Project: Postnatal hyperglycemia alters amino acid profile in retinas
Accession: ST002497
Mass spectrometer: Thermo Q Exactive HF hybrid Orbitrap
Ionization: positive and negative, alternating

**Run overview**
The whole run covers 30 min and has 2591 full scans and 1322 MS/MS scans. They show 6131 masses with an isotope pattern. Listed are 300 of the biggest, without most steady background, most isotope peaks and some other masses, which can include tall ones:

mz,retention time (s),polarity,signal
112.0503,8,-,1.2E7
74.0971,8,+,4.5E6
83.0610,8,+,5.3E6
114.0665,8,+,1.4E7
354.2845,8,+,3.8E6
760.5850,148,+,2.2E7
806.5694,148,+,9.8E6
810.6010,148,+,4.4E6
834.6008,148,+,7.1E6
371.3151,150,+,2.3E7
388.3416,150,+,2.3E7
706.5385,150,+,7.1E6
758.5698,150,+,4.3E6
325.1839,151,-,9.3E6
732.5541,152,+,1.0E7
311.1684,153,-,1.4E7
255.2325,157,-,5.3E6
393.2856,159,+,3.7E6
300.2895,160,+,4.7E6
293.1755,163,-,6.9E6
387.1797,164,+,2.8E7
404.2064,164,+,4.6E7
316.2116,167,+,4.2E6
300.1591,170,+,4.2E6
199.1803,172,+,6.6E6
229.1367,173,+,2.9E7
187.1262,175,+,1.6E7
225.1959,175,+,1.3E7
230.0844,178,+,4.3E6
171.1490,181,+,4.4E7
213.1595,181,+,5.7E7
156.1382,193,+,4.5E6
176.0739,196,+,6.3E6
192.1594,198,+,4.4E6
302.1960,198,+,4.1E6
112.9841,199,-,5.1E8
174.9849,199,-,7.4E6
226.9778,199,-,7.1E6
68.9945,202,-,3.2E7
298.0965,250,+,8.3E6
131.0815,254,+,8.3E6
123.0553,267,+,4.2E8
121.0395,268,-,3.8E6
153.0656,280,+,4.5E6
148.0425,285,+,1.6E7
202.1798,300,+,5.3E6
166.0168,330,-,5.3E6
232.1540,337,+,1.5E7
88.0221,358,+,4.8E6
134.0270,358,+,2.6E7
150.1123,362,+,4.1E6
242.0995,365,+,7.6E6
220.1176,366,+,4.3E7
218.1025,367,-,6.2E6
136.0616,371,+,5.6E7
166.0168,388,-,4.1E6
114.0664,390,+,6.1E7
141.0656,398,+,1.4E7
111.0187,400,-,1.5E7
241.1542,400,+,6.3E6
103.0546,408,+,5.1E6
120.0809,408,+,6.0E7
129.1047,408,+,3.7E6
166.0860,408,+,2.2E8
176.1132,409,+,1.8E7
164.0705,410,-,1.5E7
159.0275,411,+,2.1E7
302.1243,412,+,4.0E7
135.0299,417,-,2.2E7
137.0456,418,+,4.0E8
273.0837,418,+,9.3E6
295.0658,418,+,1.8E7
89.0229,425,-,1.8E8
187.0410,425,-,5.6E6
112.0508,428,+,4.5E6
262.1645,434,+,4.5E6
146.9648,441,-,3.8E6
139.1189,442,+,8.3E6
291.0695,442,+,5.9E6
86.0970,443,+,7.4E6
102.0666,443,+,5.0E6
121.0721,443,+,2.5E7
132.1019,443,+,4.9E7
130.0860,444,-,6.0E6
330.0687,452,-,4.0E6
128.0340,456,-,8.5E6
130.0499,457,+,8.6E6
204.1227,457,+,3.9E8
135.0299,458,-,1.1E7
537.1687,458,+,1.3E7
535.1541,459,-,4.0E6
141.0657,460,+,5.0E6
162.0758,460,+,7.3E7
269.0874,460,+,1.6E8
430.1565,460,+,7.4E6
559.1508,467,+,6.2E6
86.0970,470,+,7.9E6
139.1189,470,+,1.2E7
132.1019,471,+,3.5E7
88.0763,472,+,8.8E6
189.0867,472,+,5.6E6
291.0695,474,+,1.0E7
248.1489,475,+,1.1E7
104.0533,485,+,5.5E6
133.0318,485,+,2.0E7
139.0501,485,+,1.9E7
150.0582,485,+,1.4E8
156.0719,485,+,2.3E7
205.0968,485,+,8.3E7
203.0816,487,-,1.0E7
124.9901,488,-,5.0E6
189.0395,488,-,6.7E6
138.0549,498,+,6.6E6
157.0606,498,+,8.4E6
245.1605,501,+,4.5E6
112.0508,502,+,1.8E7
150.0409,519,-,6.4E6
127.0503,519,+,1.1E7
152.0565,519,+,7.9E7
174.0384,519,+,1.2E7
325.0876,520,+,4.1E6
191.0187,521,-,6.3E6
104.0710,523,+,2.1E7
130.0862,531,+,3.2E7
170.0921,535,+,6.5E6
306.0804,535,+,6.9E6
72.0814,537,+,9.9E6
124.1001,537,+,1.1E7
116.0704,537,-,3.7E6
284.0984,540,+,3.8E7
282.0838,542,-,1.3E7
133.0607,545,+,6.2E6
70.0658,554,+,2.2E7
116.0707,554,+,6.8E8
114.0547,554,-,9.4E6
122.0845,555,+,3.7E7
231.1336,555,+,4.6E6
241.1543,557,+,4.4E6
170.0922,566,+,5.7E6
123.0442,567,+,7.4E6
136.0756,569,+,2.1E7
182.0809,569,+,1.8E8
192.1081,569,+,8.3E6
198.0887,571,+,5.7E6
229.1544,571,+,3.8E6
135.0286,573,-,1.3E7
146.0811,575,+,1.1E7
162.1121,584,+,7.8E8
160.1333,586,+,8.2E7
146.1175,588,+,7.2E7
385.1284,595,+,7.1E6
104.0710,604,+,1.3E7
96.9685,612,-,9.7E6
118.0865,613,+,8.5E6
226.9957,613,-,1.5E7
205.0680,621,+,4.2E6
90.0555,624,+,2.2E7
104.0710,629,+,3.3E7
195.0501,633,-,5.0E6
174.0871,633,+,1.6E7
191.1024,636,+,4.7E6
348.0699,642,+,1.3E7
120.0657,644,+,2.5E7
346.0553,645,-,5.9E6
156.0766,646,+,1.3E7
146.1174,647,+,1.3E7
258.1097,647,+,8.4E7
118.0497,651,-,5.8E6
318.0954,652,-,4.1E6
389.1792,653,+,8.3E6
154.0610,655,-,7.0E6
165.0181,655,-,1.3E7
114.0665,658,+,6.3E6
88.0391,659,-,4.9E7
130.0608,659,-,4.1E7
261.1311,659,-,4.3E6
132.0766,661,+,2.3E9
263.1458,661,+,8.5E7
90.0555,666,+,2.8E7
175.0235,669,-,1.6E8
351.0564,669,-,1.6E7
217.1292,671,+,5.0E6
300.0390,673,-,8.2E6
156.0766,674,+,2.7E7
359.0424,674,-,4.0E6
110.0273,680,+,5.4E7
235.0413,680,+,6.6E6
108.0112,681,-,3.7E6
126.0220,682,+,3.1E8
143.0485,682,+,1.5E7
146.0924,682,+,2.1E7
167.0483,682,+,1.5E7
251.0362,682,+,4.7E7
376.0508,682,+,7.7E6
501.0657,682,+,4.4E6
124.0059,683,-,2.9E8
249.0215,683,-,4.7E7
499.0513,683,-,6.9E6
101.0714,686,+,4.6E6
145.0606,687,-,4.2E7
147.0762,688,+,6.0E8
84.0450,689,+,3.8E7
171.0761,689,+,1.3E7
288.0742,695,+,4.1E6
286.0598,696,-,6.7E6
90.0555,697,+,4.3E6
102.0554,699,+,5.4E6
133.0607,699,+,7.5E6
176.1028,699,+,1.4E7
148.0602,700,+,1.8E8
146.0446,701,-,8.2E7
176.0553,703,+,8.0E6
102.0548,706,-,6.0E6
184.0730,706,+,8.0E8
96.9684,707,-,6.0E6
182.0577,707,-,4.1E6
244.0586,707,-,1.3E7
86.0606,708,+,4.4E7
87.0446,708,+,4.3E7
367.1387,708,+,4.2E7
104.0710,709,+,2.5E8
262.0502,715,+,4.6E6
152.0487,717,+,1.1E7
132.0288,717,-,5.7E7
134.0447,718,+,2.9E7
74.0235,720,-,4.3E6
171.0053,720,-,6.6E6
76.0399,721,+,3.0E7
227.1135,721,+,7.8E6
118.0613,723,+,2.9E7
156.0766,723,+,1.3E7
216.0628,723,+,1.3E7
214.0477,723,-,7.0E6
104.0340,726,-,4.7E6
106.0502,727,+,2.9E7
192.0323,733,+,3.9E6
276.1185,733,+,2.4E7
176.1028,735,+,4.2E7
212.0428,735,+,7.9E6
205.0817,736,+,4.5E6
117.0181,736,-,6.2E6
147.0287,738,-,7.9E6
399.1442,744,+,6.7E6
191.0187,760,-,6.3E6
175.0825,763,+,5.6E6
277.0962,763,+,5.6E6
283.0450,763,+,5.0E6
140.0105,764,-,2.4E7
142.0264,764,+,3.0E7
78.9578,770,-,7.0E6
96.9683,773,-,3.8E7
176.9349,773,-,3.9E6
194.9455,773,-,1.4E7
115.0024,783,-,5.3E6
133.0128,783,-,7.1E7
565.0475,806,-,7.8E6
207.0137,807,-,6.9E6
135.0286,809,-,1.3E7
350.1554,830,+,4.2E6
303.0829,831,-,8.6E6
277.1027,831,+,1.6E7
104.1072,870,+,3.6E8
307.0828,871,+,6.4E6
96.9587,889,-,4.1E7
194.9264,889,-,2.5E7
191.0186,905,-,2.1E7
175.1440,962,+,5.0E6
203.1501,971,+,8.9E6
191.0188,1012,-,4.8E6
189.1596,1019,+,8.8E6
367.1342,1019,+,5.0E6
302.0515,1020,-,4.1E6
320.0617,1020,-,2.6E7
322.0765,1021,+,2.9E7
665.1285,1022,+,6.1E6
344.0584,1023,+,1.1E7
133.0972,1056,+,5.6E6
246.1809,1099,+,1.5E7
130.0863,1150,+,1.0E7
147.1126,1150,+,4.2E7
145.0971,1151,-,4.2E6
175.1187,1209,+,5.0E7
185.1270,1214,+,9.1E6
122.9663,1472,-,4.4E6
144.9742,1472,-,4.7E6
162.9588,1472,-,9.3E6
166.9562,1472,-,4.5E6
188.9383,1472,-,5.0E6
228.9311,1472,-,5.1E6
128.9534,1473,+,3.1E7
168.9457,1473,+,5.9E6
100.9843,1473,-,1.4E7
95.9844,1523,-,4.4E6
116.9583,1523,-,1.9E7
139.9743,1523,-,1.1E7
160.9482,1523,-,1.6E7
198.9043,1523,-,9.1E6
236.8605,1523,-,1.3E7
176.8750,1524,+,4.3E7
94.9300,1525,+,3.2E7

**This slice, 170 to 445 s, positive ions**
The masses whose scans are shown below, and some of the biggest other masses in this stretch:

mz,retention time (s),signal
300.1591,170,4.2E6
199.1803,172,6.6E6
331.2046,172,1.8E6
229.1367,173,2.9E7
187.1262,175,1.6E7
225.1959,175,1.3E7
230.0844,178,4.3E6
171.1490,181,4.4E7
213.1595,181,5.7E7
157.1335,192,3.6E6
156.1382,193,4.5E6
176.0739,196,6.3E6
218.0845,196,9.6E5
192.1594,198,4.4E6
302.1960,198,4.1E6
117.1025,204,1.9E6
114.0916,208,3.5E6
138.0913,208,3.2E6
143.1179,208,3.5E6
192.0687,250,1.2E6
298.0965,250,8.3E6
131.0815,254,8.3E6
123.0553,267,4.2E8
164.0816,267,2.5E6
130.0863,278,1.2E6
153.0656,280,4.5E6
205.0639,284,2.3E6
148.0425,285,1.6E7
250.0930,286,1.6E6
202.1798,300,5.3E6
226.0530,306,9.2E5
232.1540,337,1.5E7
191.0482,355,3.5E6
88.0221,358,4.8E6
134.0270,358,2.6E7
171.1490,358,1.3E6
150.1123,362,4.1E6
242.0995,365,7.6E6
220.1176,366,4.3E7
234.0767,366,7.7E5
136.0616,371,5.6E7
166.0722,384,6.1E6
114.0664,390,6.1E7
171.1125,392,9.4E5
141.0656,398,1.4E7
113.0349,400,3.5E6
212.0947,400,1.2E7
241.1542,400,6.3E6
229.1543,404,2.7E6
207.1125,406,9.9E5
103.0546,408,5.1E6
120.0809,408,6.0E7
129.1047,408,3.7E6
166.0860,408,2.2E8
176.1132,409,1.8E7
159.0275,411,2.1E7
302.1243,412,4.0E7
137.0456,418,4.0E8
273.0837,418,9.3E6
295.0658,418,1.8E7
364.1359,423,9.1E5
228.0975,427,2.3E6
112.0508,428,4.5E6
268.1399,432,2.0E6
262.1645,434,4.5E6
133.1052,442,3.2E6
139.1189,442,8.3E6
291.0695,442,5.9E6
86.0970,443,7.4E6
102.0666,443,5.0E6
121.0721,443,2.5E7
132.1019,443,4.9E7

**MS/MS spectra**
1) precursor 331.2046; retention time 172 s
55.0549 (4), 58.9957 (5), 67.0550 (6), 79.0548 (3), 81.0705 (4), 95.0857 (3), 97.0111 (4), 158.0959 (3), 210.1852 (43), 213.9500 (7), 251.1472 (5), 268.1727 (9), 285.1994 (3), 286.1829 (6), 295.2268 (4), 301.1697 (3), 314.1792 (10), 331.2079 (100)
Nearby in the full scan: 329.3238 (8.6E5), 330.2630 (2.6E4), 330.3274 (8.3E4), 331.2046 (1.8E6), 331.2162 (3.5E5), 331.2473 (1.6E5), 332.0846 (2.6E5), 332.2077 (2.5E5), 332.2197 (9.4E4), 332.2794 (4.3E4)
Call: Losses from the precursor: NH3 to 314.1792. Candidate ion formulas, none certain: C16H31N2O3S+ 0.90. The first would be C16H30N2O3S as [M+H]+. Assuming C16H31N2O3S+: peaks explained: 314.1792 C16H28NO3S+, 285.1994 C15H29N2OS+, 268.1727 C15H26NOS+, 251.1472 C15H23OS+, 210.1852 C13H24NO+, 158.0959 C11H12N+, 97.0111 C5H5S+, 95.0857 C7H11+, 81.0705 C6H9+, 79.0548 C6H7+, 67.0550 C5H7+, 58.9957 C2H3S+, 55.0549 C4H7+.

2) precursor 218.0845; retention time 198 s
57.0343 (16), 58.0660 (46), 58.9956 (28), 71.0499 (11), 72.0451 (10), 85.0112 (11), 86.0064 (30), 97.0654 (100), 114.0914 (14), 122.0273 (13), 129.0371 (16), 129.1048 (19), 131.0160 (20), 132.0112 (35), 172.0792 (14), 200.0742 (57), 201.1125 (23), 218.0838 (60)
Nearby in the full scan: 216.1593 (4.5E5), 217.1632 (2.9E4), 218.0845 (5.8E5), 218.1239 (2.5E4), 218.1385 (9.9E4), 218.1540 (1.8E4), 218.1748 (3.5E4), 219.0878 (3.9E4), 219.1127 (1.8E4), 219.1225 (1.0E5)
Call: Likely formula C9H15NO3S ([M+H]+, ion C9H16NO3S+). Confidence 0.78.
Peaks:
  218.0838 precursor
  200.0742 C9H14NO2S+
  172.0792 C8H14NOS+
  132.0112 C4H6NO2S+
  131.0160 C5H7O2S+
  129.0371 C6H9OS+
  122.0273 C3H8NO2S+
  114.0914 C6H12NO+
  97.0654 C6H9O+
  86.0064 C3H4NS+
  85.0112 C4H5S+
  72.0451 C3H6NO+
  71.0499 C4H7O+
  58.9956 C2H3S+
  58.0660 C3H8N+
  57.0343 C3H5O+

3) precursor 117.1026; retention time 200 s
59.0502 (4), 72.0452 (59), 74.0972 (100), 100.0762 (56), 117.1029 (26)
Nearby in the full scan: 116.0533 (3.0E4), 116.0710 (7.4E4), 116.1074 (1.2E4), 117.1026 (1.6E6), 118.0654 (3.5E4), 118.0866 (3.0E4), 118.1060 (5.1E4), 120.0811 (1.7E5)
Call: Likely 1,1-diethylurea, CCN(CC)C(N)=O (C5H12N2O, [M+H]+). Confidence 0.75. Class: Organic carbonic acids and derivatives.
Peaks:
  117.1029 precursor
  100.0762 C5H10NO+
  74.0972 C4H12N+
  72.0452 C3H6NO+
  59.0502 C3H7O+
Possible structures for C5H12N2O [M+H]+ (probability):
  1,1-diethylurea, CCN(CC)C(N)=O: 0.75
  other: 0.25

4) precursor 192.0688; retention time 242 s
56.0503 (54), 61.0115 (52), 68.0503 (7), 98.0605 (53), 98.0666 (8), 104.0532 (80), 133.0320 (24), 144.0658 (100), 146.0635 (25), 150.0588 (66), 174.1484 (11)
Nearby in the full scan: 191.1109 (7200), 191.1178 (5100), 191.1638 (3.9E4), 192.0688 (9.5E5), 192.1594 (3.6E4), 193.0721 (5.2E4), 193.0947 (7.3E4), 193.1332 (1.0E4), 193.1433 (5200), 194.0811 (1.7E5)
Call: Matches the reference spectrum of N-acetyl-dl-methionine. Formula C7H13NO3S, ion [M+H]+, structure CSCCC(N=C(C)O)C(=O)O. The isomer CCCC(=O)NC(CS)C(=O)O fits about as well.
Peaks:
  150.0588 C5H12NO2S+
  146.0635 C6H12NOS+
  144.0658 C6H10NO3+
  133.0320 C5H9O2S+
  104.0532 C4H10NS+
  98.0605 C5H8NO+
  61.0115 C2H5S+
  56.0503 C3H6N+

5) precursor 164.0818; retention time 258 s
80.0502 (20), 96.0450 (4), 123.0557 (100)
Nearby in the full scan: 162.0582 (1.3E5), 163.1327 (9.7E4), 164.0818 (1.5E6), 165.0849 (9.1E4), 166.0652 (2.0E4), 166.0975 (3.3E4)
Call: The ion is C8H10N3O+. Confidence 0.99. Class: Pyridines and derivatives.
Peaks:
  123.0557 C6H7N2O+
  96.0450 C5H6NO+
  80.0502 C5H6N+

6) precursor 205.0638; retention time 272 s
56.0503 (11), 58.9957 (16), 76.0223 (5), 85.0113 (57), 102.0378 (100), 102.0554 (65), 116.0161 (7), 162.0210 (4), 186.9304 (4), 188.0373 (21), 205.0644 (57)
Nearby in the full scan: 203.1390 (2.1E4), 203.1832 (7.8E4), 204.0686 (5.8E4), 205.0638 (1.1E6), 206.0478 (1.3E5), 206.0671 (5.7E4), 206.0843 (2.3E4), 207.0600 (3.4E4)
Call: Likely formula C7H12N2O3S ([M+H]+, ion C7H13N2O3S+). Confidence 0.78. Class: Carboxylic acids and derivatives.
Peaks:
  205.0644 precursor
  188.0373 C7H10NO3S+
  116.0161 C4H6NOS+
  102.0554 C4H8NO2+
  102.0378 C4H8NS+
  85.0113 C4H5S+
  76.0223 C2H6NS+
  58.9957 C2H3S+
  56.0503 C3H6N+
Possible structures for C7H12N2O3S [M+H]+ (probability):
  2-[(2-methyl-1,3-thiazolidine-4-carbonyl)amino]acetic acid, CC1NC(C(=O)NCC(=O)O)CS1: 0.24
  C=CSCC(N)C(=O)NCC(=O)O (in silico): 0.04
  other: 0.72

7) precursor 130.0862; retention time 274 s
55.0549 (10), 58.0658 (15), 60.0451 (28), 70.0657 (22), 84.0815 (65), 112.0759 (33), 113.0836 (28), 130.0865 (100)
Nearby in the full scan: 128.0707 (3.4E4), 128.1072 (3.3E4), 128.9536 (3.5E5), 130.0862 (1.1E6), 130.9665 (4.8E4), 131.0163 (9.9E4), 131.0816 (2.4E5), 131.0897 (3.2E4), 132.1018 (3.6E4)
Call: Likely formula C6H11NO2 ([M+H]+, ion C6H12NO2+). Confidence 0.70.
Peaks:
  130.0865 precursor
  112.0759 C6H10NO+
  84.0815 C5H10N+
  70.0657 C4H8N+
  60.0451 C2H6NO+
  58.0658 C3H8N+
  55.0549 C4H7+
Possible structures for C6H11NO2 [M+H]+ (probability):
  Nipecotic acid, O=C(O)C1CCCNC1: 0.28
  other: 0.72

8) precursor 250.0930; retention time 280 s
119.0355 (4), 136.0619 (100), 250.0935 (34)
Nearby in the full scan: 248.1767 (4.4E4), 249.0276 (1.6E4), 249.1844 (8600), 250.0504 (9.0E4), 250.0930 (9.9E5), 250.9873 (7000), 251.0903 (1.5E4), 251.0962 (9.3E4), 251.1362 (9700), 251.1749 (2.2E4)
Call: Likely formula C10H11N5O3 ([M+H]+, ion C10H12N5O3+). Confidence 0.85.
Peaks:
  250.0935 precursor
  136.0619 C5H6N5+
  119.0355 C5H3N4+
Possible structures for C10H11N5O3 [M+H]+ (probability):
  Nc1ncnc2c1ncn2C1OC(CO)C=C1O: 0.10
  Nc1ncnc2c1ncn2C1C=C(O)C(CO)O1 (in silico): 0.06
  Nc1ncnc2c1ncn2C1OC(CO)C2OC21: 0.03
  other: 0.81

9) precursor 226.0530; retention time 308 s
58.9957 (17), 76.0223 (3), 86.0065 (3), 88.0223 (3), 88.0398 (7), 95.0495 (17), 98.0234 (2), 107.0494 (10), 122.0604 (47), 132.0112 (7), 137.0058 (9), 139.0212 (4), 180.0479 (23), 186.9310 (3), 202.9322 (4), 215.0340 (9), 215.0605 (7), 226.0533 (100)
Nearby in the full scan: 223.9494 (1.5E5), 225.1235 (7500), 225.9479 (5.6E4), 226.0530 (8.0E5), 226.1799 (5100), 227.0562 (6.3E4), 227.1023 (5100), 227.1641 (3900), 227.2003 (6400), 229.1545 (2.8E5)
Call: Likely formula C10H11NO3S ([M+H]+, ion C10H12NO3S+). Confidence 0.98. Class: Carboxylic acids and derivatives.
Peaks:
  226.0533 precursor
  180.0479 C9H10NOS+
  139.0212 C7H7OS+
  137.0058 C7H5OS+
  132.0112 C4H6NO2S+
  122.0604 C7H8NO+
  107.0494 C7H7O+
  98.0234 C4H4NO2+
  95.0495 C6H7O+
  88.0398 C3H6NO2+
  88.0223 C3H6NS+
  86.0065 C3H4NS+
  76.0223 C2H6NS+
  58.9957 C2H3S+
Possible structures for C10H11NO3S [M+H]+ (probability):
  2-(2-hydroxyphenyl)-1,3-thiazolidine-4-carboxylic acid, O=C(O)C1CSC(c2ccccc2O)N1: 0.23
  2-(4-hydroxyphenyl)-1,3-thiazolidine-4-carboxylic acid, O=C(O)C1CSC(c2ccc(O)cc2)N1: 0.20
  2-(3-hydroxyphenyl)-1,3-thiazolidine-4-carboxylic acid, O=C(O)C1CSC(c2cccc(O)c2)N1: 0.05
  other: 0.52

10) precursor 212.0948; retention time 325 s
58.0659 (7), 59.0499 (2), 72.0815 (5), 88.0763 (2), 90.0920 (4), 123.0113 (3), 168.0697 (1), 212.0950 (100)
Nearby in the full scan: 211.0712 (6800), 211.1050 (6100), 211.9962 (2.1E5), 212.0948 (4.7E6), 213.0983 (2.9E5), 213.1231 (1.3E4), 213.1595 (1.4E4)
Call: The ion is C7H18NO4S+. Confidence 1.00. Class: Organic sulfonic acids and derivatives.
Peaks:
  212.0950 precursor
  168.0697 C5H14NO3S+
  123.0113 C3H7O3S+
  90.0920 C4H12NO+
  88.0763 C4H10NO+
  72.0815 C4H10N+
  59.0499 C3H7O+
  58.0659 C3H8N+

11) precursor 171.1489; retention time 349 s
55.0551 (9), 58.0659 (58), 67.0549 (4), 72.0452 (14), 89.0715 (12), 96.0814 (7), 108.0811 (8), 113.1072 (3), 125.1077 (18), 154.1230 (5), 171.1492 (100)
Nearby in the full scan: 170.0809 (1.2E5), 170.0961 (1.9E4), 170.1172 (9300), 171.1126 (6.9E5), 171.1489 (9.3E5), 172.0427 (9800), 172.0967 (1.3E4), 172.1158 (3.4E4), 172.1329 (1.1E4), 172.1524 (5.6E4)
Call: Likely formula C9H18N2O ([M+H]+, ion C9H19N2O+). Confidence 0.96.
Peaks:
  171.1492 precursor
  154.1230 C9H16NO+
  125.1077 C7H13N2+
  113.1072 C6H13N2+
  108.0811 C7H10N+
  96.0814 C6H10N+
  89.0715 C3H9N2O+
  72.0452 C3H6NO+
  67.0549 C5H7+
  58.0659 C3H8N+
  55.0551 C4H7+

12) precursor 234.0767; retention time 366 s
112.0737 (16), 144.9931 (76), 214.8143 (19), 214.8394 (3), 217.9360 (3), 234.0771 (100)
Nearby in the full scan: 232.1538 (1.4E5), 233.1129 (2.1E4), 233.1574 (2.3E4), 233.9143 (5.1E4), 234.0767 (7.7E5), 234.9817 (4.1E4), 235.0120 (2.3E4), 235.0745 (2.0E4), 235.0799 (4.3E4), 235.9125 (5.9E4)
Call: The ion is C7H17NNaO4S+. Confidence 0.91. Class: Organic sulfonic acids and derivatives.
Peaks:
  234.0771 precursor
  144.9931 C3H6NaO3S+
  112.0737 C4H11NNaO+
Possible structures for C7H17NO4S [M+Na]+ (probability):
  C[N+](C)(CCO)CCCS(=O)(=O)[O-]: 0.12
  other: 0.88

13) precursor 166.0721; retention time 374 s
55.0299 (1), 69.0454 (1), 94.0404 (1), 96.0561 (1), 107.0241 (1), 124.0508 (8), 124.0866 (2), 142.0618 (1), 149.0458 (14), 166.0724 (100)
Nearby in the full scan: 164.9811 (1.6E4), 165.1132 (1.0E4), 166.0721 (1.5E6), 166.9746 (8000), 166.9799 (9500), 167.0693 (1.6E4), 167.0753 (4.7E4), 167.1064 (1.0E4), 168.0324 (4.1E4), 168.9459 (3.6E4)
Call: 7-MeG, C6H7N5O, [M+H]+, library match (level 2). SMILES Cn1cnc2[nH]c(=N)nc(O)c21. Class: Imidazopyrimidines.
Peaks:
  166.0724 precursor
  149.0458 C6H5N4O+
  124.0508 C5H6N3O+
  107.0241 C5H3N2O+
  96.0561 C4H6N3+
  94.0404 C4H4N3+
  69.0454 C3H5N2+
  55.0299 C2H3N2+

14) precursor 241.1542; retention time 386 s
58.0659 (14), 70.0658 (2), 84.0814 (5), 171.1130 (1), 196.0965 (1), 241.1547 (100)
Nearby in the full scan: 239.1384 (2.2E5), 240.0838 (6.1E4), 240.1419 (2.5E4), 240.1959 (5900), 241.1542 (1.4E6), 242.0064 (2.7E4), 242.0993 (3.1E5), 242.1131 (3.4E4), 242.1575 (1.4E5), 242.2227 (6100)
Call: The ion is C12H21N2O3+. Confidence 1.00. Class: Carboxylic acids and derivatives.
Peaks:
  241.1547 precursor
  196.0965 C10H14NO3+
  171.1130 C8H15N2O2+
  84.0814 C5H10N+
  70.0658 C4H8N+
  58.0659 C3H8N+

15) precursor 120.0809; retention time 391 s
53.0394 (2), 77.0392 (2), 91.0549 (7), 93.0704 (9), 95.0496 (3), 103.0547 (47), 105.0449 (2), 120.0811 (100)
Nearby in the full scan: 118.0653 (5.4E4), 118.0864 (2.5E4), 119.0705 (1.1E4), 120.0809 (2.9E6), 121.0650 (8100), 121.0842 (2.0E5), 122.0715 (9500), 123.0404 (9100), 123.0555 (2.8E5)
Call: The ion is C8H10N+. Confidence 1.00.
Peaks:
  120.0811 precursor
  103.0547 C8H7+
  93.0704 C7H9+
  91.0549 C7H7+
  77.0392 C6H5+
  53.0394 C4H5+

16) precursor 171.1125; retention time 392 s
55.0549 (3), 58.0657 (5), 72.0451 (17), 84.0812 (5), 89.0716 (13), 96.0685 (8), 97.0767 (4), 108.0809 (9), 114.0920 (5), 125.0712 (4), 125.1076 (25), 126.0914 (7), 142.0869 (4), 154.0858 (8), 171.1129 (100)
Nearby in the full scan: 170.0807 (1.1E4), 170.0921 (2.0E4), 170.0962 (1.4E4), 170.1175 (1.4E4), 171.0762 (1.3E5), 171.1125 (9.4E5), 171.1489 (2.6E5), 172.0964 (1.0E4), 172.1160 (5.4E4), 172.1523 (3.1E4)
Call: The ion is C8H15N2O2+. Confidence 0.99.
Peaks:
  171.1129 precursor
  154.0858 C8H12NO2+
  142.0869 C7H12NO2+
  126.0914 C7H12NO+
  125.1076 C7H13N2+
  125.0712 C6H9N2O+
  114.0920 C6H12NO+
  108.0809 C7H10N+
  97.0767 C5H9N2+
  89.0716 C3H9N2O+
  84.0812 C5H10N+
  72.0451 C3H6NO+
  58.0657 C3H8N+
  55.0549 C4H7+

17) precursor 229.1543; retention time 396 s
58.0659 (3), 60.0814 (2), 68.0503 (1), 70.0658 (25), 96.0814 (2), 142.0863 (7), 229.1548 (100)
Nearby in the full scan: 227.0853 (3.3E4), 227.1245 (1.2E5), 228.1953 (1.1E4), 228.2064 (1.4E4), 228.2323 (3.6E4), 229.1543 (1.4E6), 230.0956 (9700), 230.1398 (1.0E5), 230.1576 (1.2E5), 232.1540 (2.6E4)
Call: The ion is C11H21N2O3+. Confidence 0.99. Class: Carboxylic acids and derivatives.
Peaks:
  229.1548 precursor
  142.0863 C7H12NO2+
  96.0814 C6H10N+
  70.0658 C4H8N+
  68.0503 C4H6N+
  60.0814 C3H10N+
  58.0659 C3H8N+

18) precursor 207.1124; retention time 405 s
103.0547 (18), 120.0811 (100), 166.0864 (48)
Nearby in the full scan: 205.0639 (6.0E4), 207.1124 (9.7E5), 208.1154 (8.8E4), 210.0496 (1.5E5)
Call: The ion is C11H15N2O2+. Confidence 1.00. Class: Carboxylic acids and derivatives.
Peaks:
  166.0864 C9H12NO2+
  120.0811 C8H10N+
  103.0547 C8H7+

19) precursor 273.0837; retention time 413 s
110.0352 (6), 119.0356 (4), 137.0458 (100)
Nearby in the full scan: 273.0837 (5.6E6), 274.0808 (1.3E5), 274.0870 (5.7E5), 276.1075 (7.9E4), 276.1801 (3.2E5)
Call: The ion is C10H9N8O2+. Confidence 0.98. Class: Imidazopyrimidines.
Peaks:
  137.0458 C5H5N4O+
  119.0356 C5H3N4+
  110.0352 C4H4N3O+

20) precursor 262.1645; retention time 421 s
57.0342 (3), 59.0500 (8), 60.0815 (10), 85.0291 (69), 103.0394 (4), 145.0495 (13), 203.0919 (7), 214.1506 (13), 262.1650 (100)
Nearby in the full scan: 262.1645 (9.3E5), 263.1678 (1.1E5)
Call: acylcarnitine; CAR 5:0;O; C12H23NO5; [M+H]+.
Peaks:
  262.1650 precursor
  203.0919 C9H15O5+
  145.0495 C6H9O4+
  103.0394 C4H7O3+
  85.0291 C4H5O2+
  60.0815 C3H10N+
  59.0500 C3H7O+
  57.0342 C3H5O+

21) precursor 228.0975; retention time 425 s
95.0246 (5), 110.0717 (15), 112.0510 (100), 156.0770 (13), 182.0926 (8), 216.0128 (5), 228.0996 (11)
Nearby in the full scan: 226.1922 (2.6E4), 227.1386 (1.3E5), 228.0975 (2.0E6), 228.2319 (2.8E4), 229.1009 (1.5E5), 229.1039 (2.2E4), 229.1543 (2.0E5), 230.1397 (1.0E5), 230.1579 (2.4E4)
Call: The ion is C9H14N3O4+. Confidence 1.00. Class: Pyrimidine nucleosides.
Peaks:
  228.0996 precursor
  182.0926 C8H12N3O2+
  156.0770 C6H10N3O2+
  112.0510 C4H6N3O+
  110.0717 C5H8N3+
  95.0246 C4H3N2O+

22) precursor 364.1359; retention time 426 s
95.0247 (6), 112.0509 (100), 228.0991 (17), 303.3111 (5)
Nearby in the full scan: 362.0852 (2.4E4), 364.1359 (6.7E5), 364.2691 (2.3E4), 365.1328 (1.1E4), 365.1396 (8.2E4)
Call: Candidate ion formulas, none certain: C14H18N7O5+ 0.64. The first would be C14H17N7O5 as [M+H]+. Assuming C14H18N7O5+: fragments: 112.0509 C4H6N3O+, 95.0247 C4H3N2O+.

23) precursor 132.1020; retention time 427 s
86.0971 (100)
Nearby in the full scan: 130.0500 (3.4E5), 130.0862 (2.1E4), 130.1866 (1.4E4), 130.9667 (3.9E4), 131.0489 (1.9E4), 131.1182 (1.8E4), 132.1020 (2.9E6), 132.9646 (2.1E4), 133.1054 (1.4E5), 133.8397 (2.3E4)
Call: The ion is C6H14NO2+. A better scan would help confirm this. Confidence 0.97.
Peaks:
  86.0971 C5H12N+

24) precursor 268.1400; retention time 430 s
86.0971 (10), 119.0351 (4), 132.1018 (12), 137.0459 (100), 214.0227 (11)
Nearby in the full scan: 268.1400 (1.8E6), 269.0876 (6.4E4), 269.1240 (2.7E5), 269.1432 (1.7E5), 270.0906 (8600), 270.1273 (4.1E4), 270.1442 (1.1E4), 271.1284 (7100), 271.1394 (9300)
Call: Likely formula C11H17N5O3 ([M+H]+, ion C11H18N5O3+). Confidence 0.89. Class: Carboxylic acids and derivatives.
Peaks:
  137.0459 C5H5N4O+
  132.1018 C6H14NO2+
  119.0351 C5H3N4+
  86.0971 C5H12N+

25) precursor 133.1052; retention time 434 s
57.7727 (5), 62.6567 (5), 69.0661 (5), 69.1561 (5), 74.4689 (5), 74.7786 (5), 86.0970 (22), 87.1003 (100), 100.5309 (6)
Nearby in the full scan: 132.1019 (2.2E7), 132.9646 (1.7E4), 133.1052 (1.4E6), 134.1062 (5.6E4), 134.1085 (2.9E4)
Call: The ion is C6H14NO2+. What was isolated is the M+1 isotope of that ion.

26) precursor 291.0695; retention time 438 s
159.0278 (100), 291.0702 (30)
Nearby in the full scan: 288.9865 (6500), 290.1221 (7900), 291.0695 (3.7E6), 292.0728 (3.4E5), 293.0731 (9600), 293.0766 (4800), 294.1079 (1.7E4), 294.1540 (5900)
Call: Likely formula C10H12N4O5 ([M+Na]+, ion C10H12N4NaO5+). Confidence 0.77.
Peaks:
  291.0702 precursor
  159.0278 C5H4N4NaO+
Possible structures for C10H12N4O5 [M+Na]+ (probability):
  Inosine, O=c1nc[nH]c2c1ncn2C1OC(CO)C(O)C1O: 0.44
  other: 0.56

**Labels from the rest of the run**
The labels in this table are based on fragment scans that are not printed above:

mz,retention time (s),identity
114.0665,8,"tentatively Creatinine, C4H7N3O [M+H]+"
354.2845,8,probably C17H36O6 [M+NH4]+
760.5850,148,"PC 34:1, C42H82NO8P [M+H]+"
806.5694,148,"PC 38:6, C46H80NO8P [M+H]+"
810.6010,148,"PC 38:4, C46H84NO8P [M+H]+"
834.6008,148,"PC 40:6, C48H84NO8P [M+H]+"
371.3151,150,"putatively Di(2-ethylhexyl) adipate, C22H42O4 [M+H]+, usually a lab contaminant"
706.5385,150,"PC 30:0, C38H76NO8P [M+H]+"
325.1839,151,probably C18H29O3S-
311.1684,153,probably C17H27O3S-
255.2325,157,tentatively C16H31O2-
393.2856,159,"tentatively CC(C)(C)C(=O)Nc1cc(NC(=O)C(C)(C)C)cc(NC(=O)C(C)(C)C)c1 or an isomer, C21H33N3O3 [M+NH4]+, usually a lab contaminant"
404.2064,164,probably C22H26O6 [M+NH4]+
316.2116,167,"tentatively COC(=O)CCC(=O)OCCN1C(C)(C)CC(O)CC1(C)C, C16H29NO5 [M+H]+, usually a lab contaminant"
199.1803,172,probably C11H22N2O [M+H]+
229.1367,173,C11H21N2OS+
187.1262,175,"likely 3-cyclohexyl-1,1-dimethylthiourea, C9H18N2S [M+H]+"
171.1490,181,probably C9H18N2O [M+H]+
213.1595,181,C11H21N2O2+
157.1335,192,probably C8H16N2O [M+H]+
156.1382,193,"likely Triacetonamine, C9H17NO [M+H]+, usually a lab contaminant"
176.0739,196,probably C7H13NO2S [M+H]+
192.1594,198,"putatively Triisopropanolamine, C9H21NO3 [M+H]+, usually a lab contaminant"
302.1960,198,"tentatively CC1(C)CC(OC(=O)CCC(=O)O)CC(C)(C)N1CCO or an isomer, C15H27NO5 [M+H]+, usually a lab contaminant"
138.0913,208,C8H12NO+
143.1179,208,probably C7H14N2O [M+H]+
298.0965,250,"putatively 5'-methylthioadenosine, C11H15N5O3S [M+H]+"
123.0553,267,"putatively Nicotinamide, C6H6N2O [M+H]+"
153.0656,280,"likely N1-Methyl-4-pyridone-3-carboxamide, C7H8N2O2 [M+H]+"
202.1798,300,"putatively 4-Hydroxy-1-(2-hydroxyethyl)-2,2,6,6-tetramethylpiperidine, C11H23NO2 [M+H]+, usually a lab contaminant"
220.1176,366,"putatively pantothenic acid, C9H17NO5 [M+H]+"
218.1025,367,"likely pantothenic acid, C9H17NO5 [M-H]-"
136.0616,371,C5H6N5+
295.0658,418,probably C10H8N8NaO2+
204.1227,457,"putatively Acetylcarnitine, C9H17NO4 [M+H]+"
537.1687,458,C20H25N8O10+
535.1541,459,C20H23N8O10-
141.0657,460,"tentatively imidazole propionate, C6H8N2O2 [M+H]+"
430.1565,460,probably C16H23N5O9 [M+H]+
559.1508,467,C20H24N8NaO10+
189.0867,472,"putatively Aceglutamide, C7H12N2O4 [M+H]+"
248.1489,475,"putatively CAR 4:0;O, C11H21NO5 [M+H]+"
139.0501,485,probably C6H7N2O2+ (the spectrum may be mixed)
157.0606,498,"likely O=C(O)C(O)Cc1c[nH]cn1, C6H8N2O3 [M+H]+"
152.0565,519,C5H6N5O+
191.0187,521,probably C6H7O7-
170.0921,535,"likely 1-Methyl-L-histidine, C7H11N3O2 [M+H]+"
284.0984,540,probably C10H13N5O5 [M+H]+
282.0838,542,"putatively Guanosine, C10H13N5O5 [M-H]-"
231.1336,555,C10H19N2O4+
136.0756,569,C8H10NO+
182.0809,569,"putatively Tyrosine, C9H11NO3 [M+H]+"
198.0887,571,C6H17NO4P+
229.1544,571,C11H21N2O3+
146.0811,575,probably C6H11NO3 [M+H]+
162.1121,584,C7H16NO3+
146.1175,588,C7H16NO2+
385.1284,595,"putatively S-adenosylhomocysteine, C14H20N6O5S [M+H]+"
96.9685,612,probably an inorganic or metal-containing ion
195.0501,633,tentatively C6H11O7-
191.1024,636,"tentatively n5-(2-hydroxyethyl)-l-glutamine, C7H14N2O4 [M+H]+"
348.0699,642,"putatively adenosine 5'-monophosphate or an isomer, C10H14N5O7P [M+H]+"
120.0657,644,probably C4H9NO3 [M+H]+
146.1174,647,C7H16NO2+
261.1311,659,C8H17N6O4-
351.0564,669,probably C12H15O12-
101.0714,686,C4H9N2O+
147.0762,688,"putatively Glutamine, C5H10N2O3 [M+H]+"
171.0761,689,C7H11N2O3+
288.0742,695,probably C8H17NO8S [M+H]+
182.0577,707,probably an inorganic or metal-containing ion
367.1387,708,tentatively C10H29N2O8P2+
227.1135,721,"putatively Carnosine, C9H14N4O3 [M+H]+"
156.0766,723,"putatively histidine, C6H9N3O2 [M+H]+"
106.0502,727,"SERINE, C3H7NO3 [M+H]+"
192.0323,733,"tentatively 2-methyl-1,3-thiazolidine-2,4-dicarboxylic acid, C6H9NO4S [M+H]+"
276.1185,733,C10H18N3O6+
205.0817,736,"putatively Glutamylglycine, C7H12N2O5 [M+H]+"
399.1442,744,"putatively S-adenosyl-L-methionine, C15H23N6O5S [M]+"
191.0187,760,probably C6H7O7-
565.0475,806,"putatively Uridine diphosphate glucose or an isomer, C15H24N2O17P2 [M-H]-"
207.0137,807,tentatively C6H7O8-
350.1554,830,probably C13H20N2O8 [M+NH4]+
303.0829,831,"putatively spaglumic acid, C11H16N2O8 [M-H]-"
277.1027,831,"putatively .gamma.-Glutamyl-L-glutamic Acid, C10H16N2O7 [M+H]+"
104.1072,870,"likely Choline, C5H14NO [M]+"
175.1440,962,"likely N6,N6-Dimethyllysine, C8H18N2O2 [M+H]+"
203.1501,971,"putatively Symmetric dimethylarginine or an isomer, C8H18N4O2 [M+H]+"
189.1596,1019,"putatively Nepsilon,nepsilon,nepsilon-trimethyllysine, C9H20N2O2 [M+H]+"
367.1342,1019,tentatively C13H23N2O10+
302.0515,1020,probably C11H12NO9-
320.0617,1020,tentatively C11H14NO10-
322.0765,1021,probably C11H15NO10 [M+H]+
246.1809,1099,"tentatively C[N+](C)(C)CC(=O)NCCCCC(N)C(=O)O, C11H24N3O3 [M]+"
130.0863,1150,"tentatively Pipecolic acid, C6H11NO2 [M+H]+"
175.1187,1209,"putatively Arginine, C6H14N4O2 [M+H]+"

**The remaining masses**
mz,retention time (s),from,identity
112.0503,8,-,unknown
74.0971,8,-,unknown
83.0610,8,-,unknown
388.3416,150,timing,"probably [M+NH4]+ of the molecule that gives 371.3151 (putatively Di(2-ethylhexyl) adipate), usually a lab contaminant"
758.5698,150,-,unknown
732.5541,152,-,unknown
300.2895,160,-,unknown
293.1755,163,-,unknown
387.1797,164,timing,probably [M+H]+ of the molecule that gives 404.2064 (C22H26O6)
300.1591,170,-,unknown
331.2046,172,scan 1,unknown
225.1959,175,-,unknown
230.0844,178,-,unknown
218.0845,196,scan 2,probably C9H15NO3S [M+H]+
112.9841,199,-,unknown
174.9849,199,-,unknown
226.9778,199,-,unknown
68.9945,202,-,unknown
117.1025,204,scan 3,"likely 1,1-diethylurea, C5H12N2O [M+H]+, usually a lab contaminant"
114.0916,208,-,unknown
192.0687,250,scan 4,"putatively N-acetyl-dl-methionine or an isomer, C7H13NO3S [M+H]+"
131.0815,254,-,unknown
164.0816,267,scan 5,C8H10N3O+
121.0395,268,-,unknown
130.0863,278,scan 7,probably C6H11NO2 [M+H]+
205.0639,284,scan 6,probably C7H12N2O3S [M+H]+
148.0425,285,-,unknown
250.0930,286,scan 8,probably C10H11N5O3 [M+H]+
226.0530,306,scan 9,probably C10H11NO3S [M+H]+
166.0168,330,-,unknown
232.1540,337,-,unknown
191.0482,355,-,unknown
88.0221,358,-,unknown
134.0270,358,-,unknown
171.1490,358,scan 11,probably C9H18N2O [M+H]+
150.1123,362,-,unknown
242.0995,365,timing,probably [M+Na]+ of the molecule that gives 220.1176 (putatively pantothenic acid)
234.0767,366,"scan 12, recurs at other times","C7H17NNaO4S+ (perhaps background, or a peak's tail)"
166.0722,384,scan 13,"putatively 7-MeG, C6H7N5O [M+H]+"
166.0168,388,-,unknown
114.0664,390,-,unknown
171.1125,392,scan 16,C8H15N2O2+
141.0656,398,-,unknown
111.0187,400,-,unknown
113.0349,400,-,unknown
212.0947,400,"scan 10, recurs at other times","C7H18NO4S+ (perhaps background, or a peak's tail)"
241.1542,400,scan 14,C12H21N2O3+
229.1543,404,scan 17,C11H21N2O3+
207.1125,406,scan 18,C11H15N2O2+
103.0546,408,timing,probably an in-source fragment of the molecule that gives 120.0809 (C8H10N+)
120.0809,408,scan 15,C8H10N+
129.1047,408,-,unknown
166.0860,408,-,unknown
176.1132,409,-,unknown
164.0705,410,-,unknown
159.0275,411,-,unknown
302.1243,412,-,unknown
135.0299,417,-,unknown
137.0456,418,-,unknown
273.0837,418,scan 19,C10H9N8O2+
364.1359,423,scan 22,unknown
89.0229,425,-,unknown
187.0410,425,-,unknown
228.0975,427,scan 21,C9H14N3O4+
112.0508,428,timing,probably an in-source fragment of the molecule that gives 228.0975 (C9H14N3O4+)
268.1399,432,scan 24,probably C11H17N5O3 [M+H]+
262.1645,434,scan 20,"CAR 5:0;O, C12H23NO5 [M+H]+"
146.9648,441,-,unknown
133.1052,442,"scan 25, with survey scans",probably an isotope peak of 132.1019
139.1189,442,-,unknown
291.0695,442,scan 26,probably C10H12N4O5 [M+Na]+
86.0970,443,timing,probably an in-source fragment of the molecule that gives 132.1019 (C6H14NO2+)
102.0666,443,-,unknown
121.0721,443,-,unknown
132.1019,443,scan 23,probably C6H14NO2+
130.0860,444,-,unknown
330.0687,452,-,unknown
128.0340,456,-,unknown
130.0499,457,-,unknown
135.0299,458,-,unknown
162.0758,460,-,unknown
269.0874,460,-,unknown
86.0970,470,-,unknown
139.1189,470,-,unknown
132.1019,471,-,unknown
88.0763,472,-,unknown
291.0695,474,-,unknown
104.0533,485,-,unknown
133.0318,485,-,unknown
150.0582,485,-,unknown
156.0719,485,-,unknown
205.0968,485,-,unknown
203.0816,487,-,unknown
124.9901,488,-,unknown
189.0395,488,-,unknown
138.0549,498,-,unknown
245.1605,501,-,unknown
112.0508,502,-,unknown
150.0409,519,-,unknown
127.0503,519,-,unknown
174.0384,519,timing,probably [M+Na]+ of the molecule that gives 152.0565 (C5H5N5O)
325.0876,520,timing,probably [2M+Na]+ of the molecule that gives 152.0565 (C5H5N5O)
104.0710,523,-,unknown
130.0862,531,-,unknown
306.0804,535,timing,probably [M+Na]+ of the molecule that gives 284.0984 (C10H13N5O5)
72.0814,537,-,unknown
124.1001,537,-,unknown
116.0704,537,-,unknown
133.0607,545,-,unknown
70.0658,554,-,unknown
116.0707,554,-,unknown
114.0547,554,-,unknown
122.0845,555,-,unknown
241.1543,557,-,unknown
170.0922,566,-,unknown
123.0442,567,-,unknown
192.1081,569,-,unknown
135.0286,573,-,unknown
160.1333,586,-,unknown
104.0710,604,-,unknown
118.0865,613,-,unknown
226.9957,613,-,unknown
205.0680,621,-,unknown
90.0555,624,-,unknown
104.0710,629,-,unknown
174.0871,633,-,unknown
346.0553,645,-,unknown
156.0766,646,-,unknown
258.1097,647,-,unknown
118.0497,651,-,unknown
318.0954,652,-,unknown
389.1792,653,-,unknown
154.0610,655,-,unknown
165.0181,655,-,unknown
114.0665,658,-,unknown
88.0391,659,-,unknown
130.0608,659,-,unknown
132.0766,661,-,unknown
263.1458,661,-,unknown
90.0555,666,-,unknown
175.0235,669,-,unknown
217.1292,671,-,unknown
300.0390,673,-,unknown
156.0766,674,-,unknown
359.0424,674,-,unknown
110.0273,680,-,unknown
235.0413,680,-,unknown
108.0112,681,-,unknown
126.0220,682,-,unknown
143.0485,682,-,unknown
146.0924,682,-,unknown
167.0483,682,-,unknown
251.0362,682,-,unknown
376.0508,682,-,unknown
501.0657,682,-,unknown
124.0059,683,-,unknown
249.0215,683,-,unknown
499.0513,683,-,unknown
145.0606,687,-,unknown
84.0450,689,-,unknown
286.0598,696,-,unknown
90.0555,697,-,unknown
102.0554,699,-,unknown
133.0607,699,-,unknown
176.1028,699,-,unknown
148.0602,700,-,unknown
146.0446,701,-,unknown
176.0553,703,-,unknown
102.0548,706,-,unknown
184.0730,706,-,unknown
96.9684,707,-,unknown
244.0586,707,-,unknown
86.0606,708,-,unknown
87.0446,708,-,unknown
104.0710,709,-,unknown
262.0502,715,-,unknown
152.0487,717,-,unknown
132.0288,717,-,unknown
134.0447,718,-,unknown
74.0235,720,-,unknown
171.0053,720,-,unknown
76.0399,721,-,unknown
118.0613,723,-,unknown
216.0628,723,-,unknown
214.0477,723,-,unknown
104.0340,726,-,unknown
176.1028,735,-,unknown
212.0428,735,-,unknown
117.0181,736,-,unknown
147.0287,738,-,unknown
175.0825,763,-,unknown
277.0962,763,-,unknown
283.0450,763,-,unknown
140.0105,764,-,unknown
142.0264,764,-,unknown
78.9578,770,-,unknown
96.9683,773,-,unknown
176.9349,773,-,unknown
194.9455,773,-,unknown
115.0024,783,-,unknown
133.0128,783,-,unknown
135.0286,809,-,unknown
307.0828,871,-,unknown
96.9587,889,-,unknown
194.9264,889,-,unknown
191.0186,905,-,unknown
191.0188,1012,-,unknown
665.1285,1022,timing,probably [2M+Na]+ of the molecule that gives 322.0765 (C11H15NO10)
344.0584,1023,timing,probably [M+Na]+ of the molecule that gives 322.0765 (C11H15NO10)
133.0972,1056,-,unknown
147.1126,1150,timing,probably [M+NH4]+ of the molecule that gives 130.0863 (tentatively Pipecolic acid)
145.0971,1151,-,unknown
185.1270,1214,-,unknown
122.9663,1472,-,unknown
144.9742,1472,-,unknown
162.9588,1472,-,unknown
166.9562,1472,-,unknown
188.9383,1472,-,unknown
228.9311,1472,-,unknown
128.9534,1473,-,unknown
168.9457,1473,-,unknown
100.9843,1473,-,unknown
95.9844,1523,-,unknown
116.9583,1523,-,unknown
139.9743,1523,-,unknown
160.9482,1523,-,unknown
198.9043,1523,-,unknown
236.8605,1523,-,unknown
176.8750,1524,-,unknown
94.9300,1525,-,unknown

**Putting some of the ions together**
- At 150 s, 2 masses probably come from one molecule, putatively Di(2-ethylhexyl) adipate (C22H42O4), usually a lab contaminant: 371.3151 [M+H]+ and 388.3416 [M+NH4]+.
- At 164 s, 2 masses probably come from one molecule, C22H26O6: 404.2064 [M+NH4]+ and 387.1797 [M+H]+.
- At 366 s, 2 masses probably come from one molecule, putatively pantothenic acid (C9H17NO5): 220.1176 [M+H]+ and 242.0995 [M+Na]+.
- At 519 s, 3 masses probably come from one molecule, C5H5N5O: 152.0565 [M+H]+, 174.0384 [M+Na]+ and 325.0876 [2M+Na]+.
- At 540 s, 2 masses probably come from one molecule, C10H13N5O5: 284.0984 [M+H]+ and 306.0804 [M+Na]+.
- At 1021 s, 3 masses probably come from one molecule, C11H15NO10: 322.0765 [M+H]+, 344.0584 [M+Na]+ and 665.1285 [2M+Na]+.
- At 1150 s, 2 masses probably come from one molecule, tentatively Pipecolic acid (C6H11NO2): 130.0863 [M+H]+ and 147.1126 [M+NH4]+.